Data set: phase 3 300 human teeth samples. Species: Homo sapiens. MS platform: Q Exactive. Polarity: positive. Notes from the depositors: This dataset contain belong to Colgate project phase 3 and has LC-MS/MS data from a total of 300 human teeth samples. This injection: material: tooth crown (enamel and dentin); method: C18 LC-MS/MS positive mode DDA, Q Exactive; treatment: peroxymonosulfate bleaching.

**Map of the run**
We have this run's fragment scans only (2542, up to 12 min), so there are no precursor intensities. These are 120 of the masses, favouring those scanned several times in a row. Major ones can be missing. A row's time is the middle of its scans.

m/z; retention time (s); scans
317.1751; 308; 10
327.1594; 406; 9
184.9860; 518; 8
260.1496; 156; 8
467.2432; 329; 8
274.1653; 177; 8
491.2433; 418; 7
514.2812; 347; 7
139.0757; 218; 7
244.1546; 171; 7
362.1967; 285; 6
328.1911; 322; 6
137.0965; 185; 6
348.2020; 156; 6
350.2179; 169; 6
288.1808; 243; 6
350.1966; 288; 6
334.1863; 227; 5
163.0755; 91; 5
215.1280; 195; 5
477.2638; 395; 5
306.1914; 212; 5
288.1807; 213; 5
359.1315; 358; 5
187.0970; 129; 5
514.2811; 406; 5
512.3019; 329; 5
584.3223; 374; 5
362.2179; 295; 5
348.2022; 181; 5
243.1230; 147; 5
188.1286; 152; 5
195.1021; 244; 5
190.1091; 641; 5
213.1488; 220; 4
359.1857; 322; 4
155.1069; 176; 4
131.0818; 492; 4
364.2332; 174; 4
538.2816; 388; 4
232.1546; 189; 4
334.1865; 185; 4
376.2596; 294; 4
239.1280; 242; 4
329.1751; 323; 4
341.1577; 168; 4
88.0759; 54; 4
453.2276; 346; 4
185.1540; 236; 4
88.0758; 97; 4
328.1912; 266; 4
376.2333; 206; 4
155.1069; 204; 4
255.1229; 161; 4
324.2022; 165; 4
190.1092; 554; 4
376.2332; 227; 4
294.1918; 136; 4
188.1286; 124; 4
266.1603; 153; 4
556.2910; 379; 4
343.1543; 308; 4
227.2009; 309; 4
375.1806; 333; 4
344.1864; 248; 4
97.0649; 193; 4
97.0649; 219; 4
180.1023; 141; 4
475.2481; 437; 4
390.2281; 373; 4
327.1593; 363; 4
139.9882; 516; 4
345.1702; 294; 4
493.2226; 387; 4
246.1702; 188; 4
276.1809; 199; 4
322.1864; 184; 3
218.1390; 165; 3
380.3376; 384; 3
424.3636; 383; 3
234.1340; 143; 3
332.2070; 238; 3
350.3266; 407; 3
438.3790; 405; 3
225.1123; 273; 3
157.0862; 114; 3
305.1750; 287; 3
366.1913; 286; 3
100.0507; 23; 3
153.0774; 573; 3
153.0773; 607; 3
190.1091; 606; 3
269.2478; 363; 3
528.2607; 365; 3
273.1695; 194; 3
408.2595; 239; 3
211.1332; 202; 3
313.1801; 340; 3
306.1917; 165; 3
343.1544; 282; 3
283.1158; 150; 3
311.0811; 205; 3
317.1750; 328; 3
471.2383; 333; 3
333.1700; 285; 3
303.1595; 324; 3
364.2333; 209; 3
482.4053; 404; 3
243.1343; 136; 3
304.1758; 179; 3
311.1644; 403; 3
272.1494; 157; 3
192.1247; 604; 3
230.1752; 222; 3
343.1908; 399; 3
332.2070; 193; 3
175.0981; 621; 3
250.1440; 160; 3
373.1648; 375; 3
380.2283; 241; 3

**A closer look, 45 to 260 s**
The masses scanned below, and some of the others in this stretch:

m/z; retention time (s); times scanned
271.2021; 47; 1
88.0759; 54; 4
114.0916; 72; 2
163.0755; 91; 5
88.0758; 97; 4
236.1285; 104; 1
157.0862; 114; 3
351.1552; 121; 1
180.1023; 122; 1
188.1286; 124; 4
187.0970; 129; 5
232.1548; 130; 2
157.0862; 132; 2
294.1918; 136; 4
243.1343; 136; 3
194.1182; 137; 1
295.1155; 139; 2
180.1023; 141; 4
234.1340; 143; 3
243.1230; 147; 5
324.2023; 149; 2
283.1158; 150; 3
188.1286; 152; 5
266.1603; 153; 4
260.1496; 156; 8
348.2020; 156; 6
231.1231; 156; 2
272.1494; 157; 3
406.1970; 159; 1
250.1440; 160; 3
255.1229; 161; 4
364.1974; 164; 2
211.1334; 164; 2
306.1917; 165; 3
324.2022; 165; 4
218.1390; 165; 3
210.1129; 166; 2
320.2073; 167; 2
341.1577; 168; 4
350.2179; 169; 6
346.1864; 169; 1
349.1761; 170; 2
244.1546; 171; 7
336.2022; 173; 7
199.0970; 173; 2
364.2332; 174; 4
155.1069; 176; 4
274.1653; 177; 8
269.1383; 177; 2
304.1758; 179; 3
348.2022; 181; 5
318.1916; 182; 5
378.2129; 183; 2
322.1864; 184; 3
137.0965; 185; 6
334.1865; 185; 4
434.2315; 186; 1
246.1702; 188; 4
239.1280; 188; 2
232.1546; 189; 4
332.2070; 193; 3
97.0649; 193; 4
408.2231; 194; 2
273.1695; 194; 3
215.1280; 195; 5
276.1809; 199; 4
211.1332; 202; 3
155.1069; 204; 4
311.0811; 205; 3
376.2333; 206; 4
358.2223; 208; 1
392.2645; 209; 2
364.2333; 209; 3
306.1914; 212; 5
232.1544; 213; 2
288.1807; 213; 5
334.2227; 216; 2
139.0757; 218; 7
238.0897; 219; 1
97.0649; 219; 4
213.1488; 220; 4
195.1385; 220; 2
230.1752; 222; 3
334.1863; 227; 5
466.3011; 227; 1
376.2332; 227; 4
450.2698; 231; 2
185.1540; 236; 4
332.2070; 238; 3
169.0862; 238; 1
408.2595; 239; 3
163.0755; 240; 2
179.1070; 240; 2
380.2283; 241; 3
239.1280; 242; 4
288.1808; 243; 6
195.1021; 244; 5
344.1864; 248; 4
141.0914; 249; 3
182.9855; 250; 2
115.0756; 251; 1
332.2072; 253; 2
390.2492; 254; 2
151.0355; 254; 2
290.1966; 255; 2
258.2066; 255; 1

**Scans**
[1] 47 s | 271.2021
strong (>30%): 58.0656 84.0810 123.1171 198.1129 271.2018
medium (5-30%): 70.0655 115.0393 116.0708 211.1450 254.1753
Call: C14H27N2O3+; most likely C14H26N2O3 as [M+H]+. No structure assigned.
Possible structures for C14H26N2O3 [M+H]+ (probability):
- 0.19 COC(=O)CCC(=O)NC1CC(C)(C)NC(C)(C)C1
- 0.13 CC1(C)CC(NC(=O)CCCC(=O)O)CC(C)(C)N1
- 0.68 none of these
Peak formulas, by exact mass:
- m/z 58.0656 C3H8N+
- m/z 70.0655 C4H8N+
- m/z 84.0810 C5H10N+
- m/z 115.0393 C5H7O3+
- m/z 116.0708 C5H10NO2+
- m/z 123.1171 C9H15+
- m/z 198.1129 C10H16NO3+
- m/z 211.1450 C11H19N2O2+
- m/z 254.1753 C14H24NO3+
- m/z 271.2018 C14H27N2O3+ precursor

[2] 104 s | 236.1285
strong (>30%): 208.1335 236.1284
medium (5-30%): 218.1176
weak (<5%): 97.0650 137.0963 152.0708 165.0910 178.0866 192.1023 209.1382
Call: C13H18NO3+; most likely C13H17NO3 as [M+H]+. No structure assigned.
Peak formulas, by exact mass:
- m/z 97.0650 C6H9O+
- m/z 137.0963 C9H13O+
- m/z 152.0708 C8H10NO2+
- m/z 165.0910 C10H13O2+
- m/z 178.0866 C10H12NO2+
- m/z 192.1023 C11H14NO2+
- m/z 208.1335 C12H18NO2+
- m/z 218.1176 C13H16NO2+
- m/z 236.1284 C13H18NO3+ precursor

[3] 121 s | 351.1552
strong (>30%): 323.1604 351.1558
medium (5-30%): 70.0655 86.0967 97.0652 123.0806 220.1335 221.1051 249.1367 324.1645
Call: Precursor loses CO to 323.1604. Formula candidates: C17H23N2O6+, score 0.64. Top candidate: [M+H]+ of C17H22N2O6. If C17H23N2O6+: assigned ions: 323.1604 C16H23N2O5+, 220.1335 C13H18NO2+, 97.0652 C6H9O+, 86.0967 C5H12N+, 70.0655 C4H8N+. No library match.

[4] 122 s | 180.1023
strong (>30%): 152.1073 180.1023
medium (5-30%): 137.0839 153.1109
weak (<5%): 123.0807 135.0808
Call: fusaric acid, CCCCc1ccc(C(=O)O)nc1; C10H13NO2, [M+H]+. No standard was run. Class: Pyridines and derivatives.
Possible structures for C10H13NO2 [M+H]+ (probability):
- 0.94 fusaric acid, CCCCc1ccc(C(=O)O)nc1
- 0.06 none of these
Peak formulas, by exact mass:
- m/z 135.0808 C9H11O+
- m/z 152.1073 C9H14NO+
- m/z 180.1023 C10H14NO2+ precursor

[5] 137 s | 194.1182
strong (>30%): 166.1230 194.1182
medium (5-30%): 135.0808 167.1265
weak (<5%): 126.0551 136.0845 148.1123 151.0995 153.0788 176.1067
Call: C11H16NO2+; most likely C11H15NO2 as [M+H]+. No structure assigned.
Peak formulas, by exact mass:
- m/z 126.0551 C6H8NO2+
- m/z 135.0808 C9H11O+
- m/z 148.1123 C10H14N+
- m/z 166.1230 C10H16NO+
- m/z 176.1067 C11H14NO+
- m/z 194.1182 C11H16NO2+ precursor

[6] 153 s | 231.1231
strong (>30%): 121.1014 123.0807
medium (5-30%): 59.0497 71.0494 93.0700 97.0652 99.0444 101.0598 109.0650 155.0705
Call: Best ion formula, uncertain: C11H19O5+.
Peak formulas, by exact mass:
- m/z 59.0497 C3H7O+
- m/z 71.0494 C4H7O+
- m/z 93.0700 C7H9+
- m/z 97.0652 C6H9O+
- m/z 99.0444 C5H7O2+
- m/z 101.0598 C5H9O2+
- m/z 109.0650 C7H9O+
- m/z 121.1014 C9H13+
- m/z 155.0705 C8H11O3+

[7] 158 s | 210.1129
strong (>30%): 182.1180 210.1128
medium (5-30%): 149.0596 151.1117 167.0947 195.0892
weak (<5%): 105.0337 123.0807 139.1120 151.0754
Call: C11H16NO3+; most likely C11H15NO3 as [M+H]+. No structure assigned.
Peak formulas, by exact mass:
- m/z 105.0337 C7H5O+
- m/z 139.1120 C9H15O+
- m/z 149.0596 C9H9O2+
- m/z 151.0754 C9H11O2+
- m/z 151.1117 C10H15O+
- m/z 167.0947 C9H13NO2+•
- m/z 182.1180 C10H16NO2+
- m/z 195.0892 C10H13NO3+•
- m/z 210.1128 C11H16NO3+ precursor

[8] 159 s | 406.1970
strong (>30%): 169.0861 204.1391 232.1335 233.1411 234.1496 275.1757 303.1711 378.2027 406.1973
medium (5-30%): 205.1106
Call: Precursor loses CO to 378.2027. Formula candidates: C20H28N3O6+, score 0.24. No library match.

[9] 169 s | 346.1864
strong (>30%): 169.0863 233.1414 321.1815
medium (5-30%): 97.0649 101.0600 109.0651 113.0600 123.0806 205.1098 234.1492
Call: Ion formula C16H28NO7+; adduct and structure open. A better scan would help confirm this.
Peak formulas, by exact mass:
- m/z 97.0649 C6H9O+
- m/z 101.0600 C5H9O2+
- m/z 109.0651 C7H9O+
- m/z 113.0600 C6H9O2+
- m/z 169.0863 C9H13O3+
- m/z 233.1414 C14H19NO2+•
- m/z 234.1492 C14H20NO2+

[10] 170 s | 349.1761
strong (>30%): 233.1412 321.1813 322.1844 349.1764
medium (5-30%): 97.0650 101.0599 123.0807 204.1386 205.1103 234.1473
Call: Precursor loses CO to 321.1813. No confident formula. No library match.

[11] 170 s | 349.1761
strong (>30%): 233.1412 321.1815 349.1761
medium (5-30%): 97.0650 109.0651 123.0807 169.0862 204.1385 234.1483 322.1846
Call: Best ion formula, uncertain: C18H25N2O5+. This ion alone may not settle the call.
Peak formulas, by exact mass:
- m/z 97.0650 C6H9O+
- m/z 109.0651 C7H9O+
- m/z 169.0862 C9H13O3+
- m/z 204.1385 C13H18NO+
- m/z 233.1412 C14H19NO2+•
- m/z 234.1483 C14H20NO2+
- m/z 321.1815 C17H25N2O4+
- m/z 349.1761 C18H25N2O5+ precursor

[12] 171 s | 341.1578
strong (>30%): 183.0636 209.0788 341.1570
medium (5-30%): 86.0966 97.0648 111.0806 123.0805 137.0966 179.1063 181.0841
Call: C15H26NaO7+; most likely C15H26O7 as [M+Na]+. No structure assigned.
Peak formulas, by exact mass:
- m/z 97.0648 C6H9O+
- m/z 111.0806 C7H11O+
- m/z 137.0966 C9H13O+
- m/z 179.1063 C11H15O2+
- m/z 181.0841 C8H14NaO3+
- m/z 183.0636 C7H12NaO4+
- m/z 209.0788 C9H14NaO4+
- m/z 341.1570 C15H26NaO7+ precursor

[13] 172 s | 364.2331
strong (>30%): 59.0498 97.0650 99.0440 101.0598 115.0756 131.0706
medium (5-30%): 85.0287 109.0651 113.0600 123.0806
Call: C17H34NO7+; most likely C17H30O7 as [M+NH4]+. No structure assigned.
Peak formulas, by exact mass:
- m/z 59.0498 C3H7O+
- m/z 85.0287 C4H5O2+
- m/z 97.0650 C6H9O+
- m/z 99.0440 C5H7O2+
- m/z 101.0598 C5H9O2+
- m/z 109.0651 C7H9O+
- m/z 113.0600 C6H9O2+
- m/z 115.0756 C6H11O2+
- m/z 131.0706 C6H11O3+

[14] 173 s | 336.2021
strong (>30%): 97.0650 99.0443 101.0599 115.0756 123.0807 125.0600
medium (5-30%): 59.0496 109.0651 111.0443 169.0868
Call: C15H30NO7+; most likely C15H26O7 as [M+NH4]+. No structure assigned.
Peak formulas, by exact mass:
- m/z 59.0496 C3H7O+
- m/z 97.0650 C6H9O+
- m/z 99.0443 C5H7O2+
- m/z 101.0599 C5H9O2+
- m/z 109.0651 C7H9O+
- m/z 111.0443 C6H7O2+
- m/z 115.0756 C6H11O2+
- m/z 125.0600 C7H9O2+
- m/z 169.0868 C9H13O3+

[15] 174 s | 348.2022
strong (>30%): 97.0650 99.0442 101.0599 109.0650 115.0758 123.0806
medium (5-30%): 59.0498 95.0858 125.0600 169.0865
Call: C16H30NO7+; most likely C16H26O7 as [M+NH4]+. No structure assigned.
Peak formulas, by exact mass:
- m/z 59.0498 C3H7O+
- m/z 95.0858 C7H11+
- m/z 97.0650 C6H9O+
- m/z 99.0442 C5H7O2+
- m/z 101.0599 C5H9O2+
- m/z 109.0650 C7H9O+
- m/z 115.0758 C6H11O2+
- m/z 125.0600 C7H9O2+
- m/z 169.0865 C9H13O3+

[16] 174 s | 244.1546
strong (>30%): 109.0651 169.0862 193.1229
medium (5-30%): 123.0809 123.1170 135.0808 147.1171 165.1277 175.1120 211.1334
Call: C12H22NO4+; most likely C12H18O4 as [M+NH4]+. No structure assigned.
Peak formulas, by exact mass:
- m/z 109.0651 C7H9O+
- m/z 123.1170 C9H15+
- m/z 135.0808 C9H11O+
- m/z 147.1171 C11H15+
- m/z 165.1277 C11H17O+
- m/z 169.0862 C9H13O3+

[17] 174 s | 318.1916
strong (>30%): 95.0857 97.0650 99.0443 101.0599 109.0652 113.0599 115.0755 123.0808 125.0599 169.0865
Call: C15H28NO6+; most likely C15H24O6 as [M+NH4]+. No structure assigned.
Peak formulas, by exact mass:
- m/z 95.0857 C7H11+
- m/z 97.0650 C6H9O+
- m/z 99.0443 C5H7O2+
- m/z 101.0599 C5H9O2+
- m/z 109.0652 C7H9O+
- m/z 113.0599 C6H9O2+
- m/z 115.0755 C6H11O2+
- m/z 125.0599 C7H9O2+
- m/z 169.0865 C9H13O3+

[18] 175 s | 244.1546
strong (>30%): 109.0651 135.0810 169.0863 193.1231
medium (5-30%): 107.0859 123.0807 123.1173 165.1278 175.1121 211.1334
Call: C12H22NO4+; most likely C12H18O4 as [M+NH4]+. No structure assigned.
Peak formulas, by exact mass:
- m/z 107.0859 C8H11+
- m/z 109.0651 C7H9O+
- m/z 123.1173 C9H15+
- m/z 135.0810 C9H11O+
- m/z 165.1278 C11H17O+
- m/z 169.0863 C9H13O3+

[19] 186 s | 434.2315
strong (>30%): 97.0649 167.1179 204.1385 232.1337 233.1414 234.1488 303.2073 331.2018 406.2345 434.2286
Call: No confident formula. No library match.

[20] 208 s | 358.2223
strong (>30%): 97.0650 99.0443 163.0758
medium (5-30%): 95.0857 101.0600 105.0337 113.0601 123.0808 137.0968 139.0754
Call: Ion formula C18H32NO6+; adduct and structure open. This ion alone may not settle the call.
Peak formulas, by exact mass:
- m/z 95.0857 C7H11+
- m/z 97.0650 C6H9O+
- m/z 99.0443 C5H7O2+
- m/z 101.0600 C5H9O2+
- m/z 105.0337 C7H5O+
- m/z 113.0601 C6H9O2+
- m/z 137.0968 C9H13O+
- m/z 139.0754 C8H11O2+
- m/z 163.0758 C10H11O2+

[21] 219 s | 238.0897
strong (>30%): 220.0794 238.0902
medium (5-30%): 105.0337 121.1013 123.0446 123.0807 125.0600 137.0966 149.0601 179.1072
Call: Ion formula C12H16NO2S+; adduct and structure open.
Peak formulas, by exact mass:
- m/z 105.0337 C7H5O+
- m/z 121.1013 C9H13+
- m/z 123.0446 C7H7O2+
- m/z 125.0600 C7H9O2+
- m/z 137.0966 C9H13O+
- m/z 149.0601 C9H9O2+
- m/z 179.1072 C11H15O2+
- m/z 220.0794 C12H14NOS+
- m/z 238.0902 C12H16NO2S+ precursor

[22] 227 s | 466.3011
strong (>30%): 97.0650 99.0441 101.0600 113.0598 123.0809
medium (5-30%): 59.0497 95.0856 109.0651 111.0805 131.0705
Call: C22H44NO9+; most likely C22H40O9 as [M+NH4]+. No structure assigned.
Peak formulas, by exact mass:
- m/z 59.0497 C3H7O+
- m/z 95.0856 C7H11+
- m/z 97.0650 C6H9O+
- m/z 99.0441 C5H7O2+
- m/z 101.0600 C5H9O2+
- m/z 109.0651 C7H9O+
- m/z 111.0805 C7H11O+
- m/z 113.0598 C6H9O2+
- m/z 131.0705 C6H11O3+

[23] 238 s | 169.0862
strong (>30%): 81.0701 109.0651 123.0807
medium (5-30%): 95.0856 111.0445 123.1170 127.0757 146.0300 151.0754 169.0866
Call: Ion formula C9H13O3+; adduct and structure open.
Peak formulas, by exact mass:
- m/z 81.0701 C6H9+
- m/z 95.0856 C7H11+
- m/z 109.0651 C7H9O+
- m/z 111.0445 C6H7O2+
- m/z 127.0757 C7H11O2+
- m/z 151.0754 C9H11O2+
- m/z 169.0866 C9H13O3+ precursor

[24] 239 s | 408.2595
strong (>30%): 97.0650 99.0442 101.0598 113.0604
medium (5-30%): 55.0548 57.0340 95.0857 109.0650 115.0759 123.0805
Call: C19H38NO8+; most likely C19H34O8 as [M+NH4]+. No structure assigned.
Peak formulas, by exact mass:
- m/z 55.0548 C4H7+
- m/z 57.0340 C3H5O+
- m/z 95.0857 C7H11+
- m/z 97.0650 C6H9O+
- m/z 99.0442 C5H7O2+
- m/z 101.0598 C5H9O2+
- m/z 109.0650 C7H9O+
- m/z 113.0604 C6H9O2+
- m/z 115.0759 C6H11O2+

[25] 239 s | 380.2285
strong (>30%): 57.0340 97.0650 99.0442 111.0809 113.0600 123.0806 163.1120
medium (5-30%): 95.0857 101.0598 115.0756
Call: C17H34NO8+; most likely C17H30O8 as [M+NH4]+. No structure assigned.
Peak formulas, by exact mass:
- m/z 57.0340 C3H5O+
- m/z 95.0857 C7H11+
- m/z 97.0650 C6H9O+
- m/z 99.0442 C5H7O2+
- m/z 101.0598 C5H9O2+
- m/z 111.0809 C7H11O+
- m/z 113.0600 C6H9O2+
- m/z 115.0756 C6H11O2+
- m/z 163.1120 C11H15O+

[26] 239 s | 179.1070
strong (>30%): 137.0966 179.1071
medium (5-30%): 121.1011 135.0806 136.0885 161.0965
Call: Ion formula C11H15O2+; adduct and structure open.
Peak formulas, by exact mass:
- m/z 121.1011 C9H13+
- m/z 135.0806 C9H11O+
- m/z 136.0885 C9H12O+•
- m/z 137.0966 C9H13O+
- m/z 161.0965 C11H13O+
- m/z 179.1071 C11H15O2+ precursor

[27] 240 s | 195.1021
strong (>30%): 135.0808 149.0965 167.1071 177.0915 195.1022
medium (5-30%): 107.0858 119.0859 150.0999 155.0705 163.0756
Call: C11H15O3+; most likely C11H14O3 as [M+H]+. No structure assigned.
Peak formulas, by exact mass:
- m/z 107.0858 C8H11+
- m/z 119.0859 C9H11+
- m/z 135.0808 C9H11O+
- m/z 149.0965 C10H13O+
- m/z 155.0705 C8H11O3+
- m/z 163.0756 C10H11O2+
- m/z 167.1071 C10H15O2+
- m/z 177.0915 C11H13O2+
- m/z 195.1022 C11H15O3+ precursor

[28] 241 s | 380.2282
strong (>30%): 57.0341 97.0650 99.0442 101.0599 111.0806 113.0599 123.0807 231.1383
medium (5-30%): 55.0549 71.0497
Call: C17H34NO8+; most likely C17H30O8 as [M+NH4]+. No structure assigned.
Peak formulas, by exact mass:
- m/z 55.0549 C4H7+
- m/z 57.0341 C3H5O+
- m/z 71.0497 C4H7O+
- m/z 97.0650 C6H9O+
- m/z 99.0442 C5H7O2+
- m/z 101.0599 C5H9O2+
- m/z 111.0806 C7H11O+
- m/z 113.0599 C6H9O2+
- m/z 231.1383 C15H19O2+

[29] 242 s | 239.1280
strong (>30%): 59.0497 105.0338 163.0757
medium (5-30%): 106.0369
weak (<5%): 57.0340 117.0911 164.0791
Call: C13H19O4+; most likely C13H18O4 as [M+H]+. No structure assigned. Class: Benzene and substituted derivatives.
Possible structures for C13H18O4 [M+H]+ (probability):
- 0.05 1-(1-hydroxypropan-2-yloxy)propan-2-yl benzoate, CC(CO)OCC(C)OC(=O)c1ccccc1
- 0.04 3-(3-hydroxypropoxy)propyl benzoate, O=C(OCCCOCCCO)c1ccccc1
- 0.03 1-(2-hydroxypropoxy)propan-2-yl benzoate, CC(O)COCC(C)OC(=O)c1ccccc1
- 0.88 none of these
Peak formulas, by exact mass:
- m/z 57.0340 C3H5O+
- m/z 59.0497 C3H7O+
- m/z 105.0338 C7H5O+
- m/z 163.0757 C10H11O2+

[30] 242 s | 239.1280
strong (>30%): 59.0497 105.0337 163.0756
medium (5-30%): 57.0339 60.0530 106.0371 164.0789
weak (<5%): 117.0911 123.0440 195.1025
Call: C13H19O4+; most likely C13H18O4 as [M+H]+. No structure assigned. Class: Benzene and substituted derivatives.
Possible structures for C13H18O4 [M+H]+ (probability):
- 0.05 1-(1-hydroxypropan-2-yloxy)propan-2-yl benzoate, CC(CO)OCC(C)OC(=O)c1ccccc1
- 0.04 3-(3-hydroxypropoxy)propyl benzoate, O=C(OCCCOCCCO)c1ccccc1
- 0.03 1-(2-hydroxypropoxy)propan-2-yl benzoate, CC(O)COCC(C)OC(=O)c1ccccc1
- 0.88 none of these
Peak formulas, by exact mass:
- m/z 57.0339 C3H5O+
- m/z 59.0497 C3H7O+
- m/z 105.0337 C7H5O+
- m/z 163.0756 C10H11O2+

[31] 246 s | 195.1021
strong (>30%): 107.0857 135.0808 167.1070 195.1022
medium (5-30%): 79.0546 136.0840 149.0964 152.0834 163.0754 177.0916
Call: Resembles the [M+H-H2O]+ spectrum of Vanylglycol (COc1cc(C(O)CO)ccc1O, m/z 167.0703); the precursor differs by +C2H4. That gives C11H15O3+. Treat the relationship as a lead only.
Peak formulas, by exact mass:
- m/z 79.0546 C6H7+
- m/z 107.0857 C8H11+
- m/z 135.0808 C9H11O+
- m/z 149.0964 C10H13O+
- m/z 163.0754 C10H11O2+
- m/z 177.0916 C11H13O2+
- m/z 195.1022 C11H15O3+ precursor

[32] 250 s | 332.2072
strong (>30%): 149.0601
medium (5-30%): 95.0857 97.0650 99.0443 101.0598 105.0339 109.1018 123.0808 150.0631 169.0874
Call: C16H30NO6+; most likely C16H26O6 as [M+NH4]+. No structure assigned. A better scan would help confirm this.
Peak formulas, by exact mass:
- m/z 95.0857 C7H11+
- m/z 97.0650 C6H9O+
- m/z 99.0443 C5H7O2+
- m/z 101.0598 C5H9O2+
- m/z 105.0339 C7H5O+
- m/z 109.1018 C8H13+
- m/z 149.0601 C9H9O2+

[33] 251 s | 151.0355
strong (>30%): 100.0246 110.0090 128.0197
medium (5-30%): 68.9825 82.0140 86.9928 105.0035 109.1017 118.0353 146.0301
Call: Likely magnesium adduct ion: MgC5H7N2O2+.

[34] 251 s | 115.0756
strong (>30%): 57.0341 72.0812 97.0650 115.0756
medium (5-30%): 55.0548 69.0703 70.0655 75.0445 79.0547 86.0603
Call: Precursor loses H2O to 97.0650, 2 H2O to 79.0547, CH2O2 to 69.0703, C2H4O2 to 55.0548. By mass alone: 86.0603 C4H8NO+, 75.0445 C3H7O2+, 70.0655 C4H8N+, 69.0703 C5H9+, 57.0341 C3H5O+, 55.0548 C4H7+. No confident formula. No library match.

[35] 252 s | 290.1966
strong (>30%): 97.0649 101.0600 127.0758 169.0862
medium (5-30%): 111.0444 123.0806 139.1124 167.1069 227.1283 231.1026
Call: C14H28NO5+; most likely C14H24O5 as [M+NH4]+. No structure assigned.
Peak formulas, by exact mass:
- m/z 97.0649 C6H9O+
- m/z 101.0600 C5H9O2+
- m/z 111.0444 C6H7O2+
- m/z 127.0758 C7H11O2+
- m/z 139.1124 C9H15O+
- m/z 227.1283 C12H19O4+

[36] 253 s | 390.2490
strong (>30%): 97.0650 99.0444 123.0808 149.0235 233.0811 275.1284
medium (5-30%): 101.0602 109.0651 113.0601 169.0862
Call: C19H36NO7+; most likely C19H32O7 as [M+NH4]+. No structure assigned. A better scan would help confirm this.
Peak formulas, by exact mass:
- m/z 97.0650 C6H9O+
- m/z 99.0444 C5H7O2+
- m/z 101.0602 C5H9O2+
- m/z 109.0651 C7H9O+
- m/z 113.0601 C6H9O2+
- m/z 149.0235 C8H5O3+
- m/z 169.0862 C9H13O3+

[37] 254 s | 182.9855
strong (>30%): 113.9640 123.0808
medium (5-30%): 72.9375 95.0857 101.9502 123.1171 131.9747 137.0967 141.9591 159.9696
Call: Likely iron adduct ion: FeC5H7N2O2+.

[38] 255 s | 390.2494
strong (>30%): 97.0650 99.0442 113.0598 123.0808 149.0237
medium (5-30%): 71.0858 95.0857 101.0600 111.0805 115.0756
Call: Best ion formula, uncertain: C19H36NO7+. A better scan would help confirm this.
Peak formulas, by exact mass:
- m/z 71.0858 C5H11+
- m/z 95.0857 C7H11+
- m/z 97.0650 C6H9O+
- m/z 99.0442 C5H7O2+
- m/z 101.0600 C5H9O2+
- m/z 111.0805 C7H11O+
- m/z 113.0598 C6H9O2+
- m/z 115.0756 C6H11O2+
- m/z 149.0237 C8H5O3+

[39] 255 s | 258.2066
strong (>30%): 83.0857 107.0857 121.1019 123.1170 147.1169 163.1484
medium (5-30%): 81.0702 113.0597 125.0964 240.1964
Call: Ion formula C14H28NO3+; adduct and structure open.
Peak formulas, by exact mass:
- m/z 81.0702 C6H9+
- m/z 83.0857 C6H11+
- m/z 107.0857 C8H11+
- m/z 113.0597 C6H9O2+
- m/z 121.1019 C9H13+
- m/z 123.1170 C9H15+
- m/z 125.0964 C8H13O+
- m/z 147.1169 C11H15+
- m/z 163.1484 C12H19+
- m/z 240.1964 C14H26NO2+

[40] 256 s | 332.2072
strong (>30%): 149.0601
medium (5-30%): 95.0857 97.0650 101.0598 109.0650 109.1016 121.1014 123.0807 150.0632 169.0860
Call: C16H30NO6+; most likely C16H26O6 as [M+NH4]+. No structure assigned. A better scan would help confirm this.
Peak formulas, by exact mass:
- m/z 95.0857 C7H11+
- m/z 97.0650 C6H9O+
- m/z 101.0598 C5H9O2+
- m/z 109.0650 C7H9O+
- m/z 109.1016 C8H13+
- m/z 121.1014 C9H13+
- m/z 149.0601 C9H9O2+
- m/z 169.0860 C9H13O3+

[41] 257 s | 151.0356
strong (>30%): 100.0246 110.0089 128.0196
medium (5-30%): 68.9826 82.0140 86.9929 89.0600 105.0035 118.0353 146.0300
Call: Likely magnesium adduct ion: MgC5H7N2O2+.

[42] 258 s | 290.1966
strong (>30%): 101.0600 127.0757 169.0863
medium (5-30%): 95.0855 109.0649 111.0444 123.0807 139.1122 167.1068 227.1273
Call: C14H28NO5+; most likely C14H24O5 as [M+NH4]+. No structure assigned.
Peak formulas, by exact mass:
- m/z 95.0855 C7H11+
- m/z 101.0600 C5H9O2+
- m/z 109.0649 C7H9O+
- m/z 111.0444 C6H7O2+
- m/z 127.0757 C7H11O2+
- m/z 139.1122 C9H15O+
- m/z 227.1273 C12H19O4+

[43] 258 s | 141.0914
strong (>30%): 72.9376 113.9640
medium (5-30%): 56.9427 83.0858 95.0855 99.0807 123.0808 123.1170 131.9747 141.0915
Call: C8H13O2+; most likely C8H12O2 as [M+H]+. No structure assigned. Much of the strong signal is not assigned to this ion.

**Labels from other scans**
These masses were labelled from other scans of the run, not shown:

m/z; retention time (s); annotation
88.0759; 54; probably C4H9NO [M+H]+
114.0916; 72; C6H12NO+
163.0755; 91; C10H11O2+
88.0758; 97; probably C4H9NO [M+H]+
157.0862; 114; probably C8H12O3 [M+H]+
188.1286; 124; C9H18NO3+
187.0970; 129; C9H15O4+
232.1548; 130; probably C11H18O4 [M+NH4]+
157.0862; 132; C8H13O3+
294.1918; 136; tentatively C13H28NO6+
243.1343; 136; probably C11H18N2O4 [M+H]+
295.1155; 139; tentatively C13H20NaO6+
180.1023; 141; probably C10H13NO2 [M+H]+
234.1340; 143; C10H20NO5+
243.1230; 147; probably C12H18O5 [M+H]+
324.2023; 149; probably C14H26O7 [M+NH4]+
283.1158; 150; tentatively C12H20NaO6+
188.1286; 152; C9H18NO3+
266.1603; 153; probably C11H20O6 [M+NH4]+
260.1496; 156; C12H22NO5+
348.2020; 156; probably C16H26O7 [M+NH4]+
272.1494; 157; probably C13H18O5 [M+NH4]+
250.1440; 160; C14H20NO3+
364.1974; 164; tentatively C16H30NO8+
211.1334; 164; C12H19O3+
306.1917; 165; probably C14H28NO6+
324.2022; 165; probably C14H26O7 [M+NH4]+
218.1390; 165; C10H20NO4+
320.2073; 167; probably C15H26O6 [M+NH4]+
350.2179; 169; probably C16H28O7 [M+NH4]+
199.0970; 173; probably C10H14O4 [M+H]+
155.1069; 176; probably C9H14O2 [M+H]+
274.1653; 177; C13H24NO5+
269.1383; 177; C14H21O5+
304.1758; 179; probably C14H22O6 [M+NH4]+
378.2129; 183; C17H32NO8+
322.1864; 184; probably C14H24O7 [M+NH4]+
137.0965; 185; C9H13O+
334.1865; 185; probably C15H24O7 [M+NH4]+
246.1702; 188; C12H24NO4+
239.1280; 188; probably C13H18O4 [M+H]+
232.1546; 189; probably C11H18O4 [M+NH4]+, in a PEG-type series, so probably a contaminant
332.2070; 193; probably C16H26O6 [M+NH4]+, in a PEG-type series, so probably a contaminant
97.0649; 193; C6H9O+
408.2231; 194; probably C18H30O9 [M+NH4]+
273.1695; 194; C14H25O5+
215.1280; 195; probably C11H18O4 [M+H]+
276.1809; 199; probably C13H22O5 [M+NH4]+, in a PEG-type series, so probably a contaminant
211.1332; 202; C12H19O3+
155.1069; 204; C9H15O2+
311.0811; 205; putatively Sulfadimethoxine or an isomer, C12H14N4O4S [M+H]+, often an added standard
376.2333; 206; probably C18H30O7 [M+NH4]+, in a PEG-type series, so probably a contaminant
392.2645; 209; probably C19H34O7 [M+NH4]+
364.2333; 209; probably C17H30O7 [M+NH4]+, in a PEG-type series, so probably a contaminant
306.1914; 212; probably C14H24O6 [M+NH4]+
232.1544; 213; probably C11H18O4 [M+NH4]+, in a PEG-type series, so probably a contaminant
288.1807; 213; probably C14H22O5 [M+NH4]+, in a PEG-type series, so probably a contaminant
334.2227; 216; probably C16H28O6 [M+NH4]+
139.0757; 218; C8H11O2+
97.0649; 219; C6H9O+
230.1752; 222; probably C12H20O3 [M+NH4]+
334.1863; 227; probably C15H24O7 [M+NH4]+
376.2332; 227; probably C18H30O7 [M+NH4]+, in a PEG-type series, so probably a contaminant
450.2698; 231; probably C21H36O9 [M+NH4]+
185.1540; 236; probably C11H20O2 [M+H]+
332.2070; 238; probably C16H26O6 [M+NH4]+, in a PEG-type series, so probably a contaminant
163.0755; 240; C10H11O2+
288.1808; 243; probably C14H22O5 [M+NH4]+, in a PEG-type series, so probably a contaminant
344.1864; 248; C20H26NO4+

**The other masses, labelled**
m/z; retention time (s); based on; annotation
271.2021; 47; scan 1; probably C14H26N2O3 [M+H]+
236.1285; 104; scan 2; probably C13H17NO3 [M+H]+
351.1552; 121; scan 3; unknown
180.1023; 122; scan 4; fusaric acid, C10H13NO2 [M+H]+
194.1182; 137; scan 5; probably C11H15NO2 [M+H]+
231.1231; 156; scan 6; tentatively C11H19O5+
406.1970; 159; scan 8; unknown
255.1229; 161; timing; probably [M+H]+ of the molecule that gives 272.1494 (C13H18O5)
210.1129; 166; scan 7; probably C11H15NO3 [M+H]+
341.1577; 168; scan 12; probably C15H26O7 [M+Na]+
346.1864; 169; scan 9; probably C16H28NO7+
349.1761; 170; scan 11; tentatively C18H25N2O5+
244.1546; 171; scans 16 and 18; probably C12H18O4 [M+NH4]+
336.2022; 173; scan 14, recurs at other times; probably C15H26O7 [M+NH4]+ (perhaps background, or a peak's tail)
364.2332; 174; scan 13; probably C17H30O7 [M+NH4]+
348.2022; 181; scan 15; probably C16H26O7 [M+NH4]+
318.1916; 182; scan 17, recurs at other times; probably C15H24O6 [M+NH4]+ (perhaps background, or a peak's tail)
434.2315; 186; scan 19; unknown
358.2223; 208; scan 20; probably C18H32NO6+
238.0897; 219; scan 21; C12H16NO2S+
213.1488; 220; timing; probably [M+H]+ of the molecule that gives 230.1752 (C12H20O3)
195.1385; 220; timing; probably [M+H-H2O]+ of the molecule that gives 230.1752 (C12H20O3)
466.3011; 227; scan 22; probably C22H40O9 [M+NH4]+
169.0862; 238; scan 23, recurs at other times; C9H13O3+ (perhaps background, or a peak's tail)
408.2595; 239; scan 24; probably C19H34O8 [M+NH4]+
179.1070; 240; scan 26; C11H15O2+
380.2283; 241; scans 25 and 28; probably C17H30O8 [M+NH4]+
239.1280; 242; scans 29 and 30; probably C13H18O4 [M+H]+
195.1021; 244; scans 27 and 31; probably C11H14O3 [M+H]+
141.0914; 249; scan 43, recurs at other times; probably C8H12O2 [M+H]+ (the spectrum may be mixed) (perhaps background, or a peak's tail)
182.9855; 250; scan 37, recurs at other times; probably an iron adduct ion (perhaps background, or a peak's tail)
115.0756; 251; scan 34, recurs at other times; unknown (perhaps background, or a peak's tail)
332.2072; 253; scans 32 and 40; probably C16H26O6 [M+NH4]+, in a PEG-type series, so probably a contaminant
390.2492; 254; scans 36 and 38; probably C19H32O7 [M+NH4]+
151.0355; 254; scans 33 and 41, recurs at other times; probably a magnesium adduct ion (perhaps background, or a peak's tail)
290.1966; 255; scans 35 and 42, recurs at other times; probably C14H24O5 [M+NH4]+ (perhaps background, or a peak's tail)
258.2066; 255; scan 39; C14H28NO3+

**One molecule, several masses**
- At 157 s, 2 masses probably come from one molecule, C13H18O5: 272.1494 [M+NH4]+ and 255.1229 [M+H]+.
- At 222 s, 3 masses probably come from one molecule, C12H20O3: 230.1752 [M+NH4]+, 213.1488 [M+H]+ and 195.1385 [M+H-H2O]+.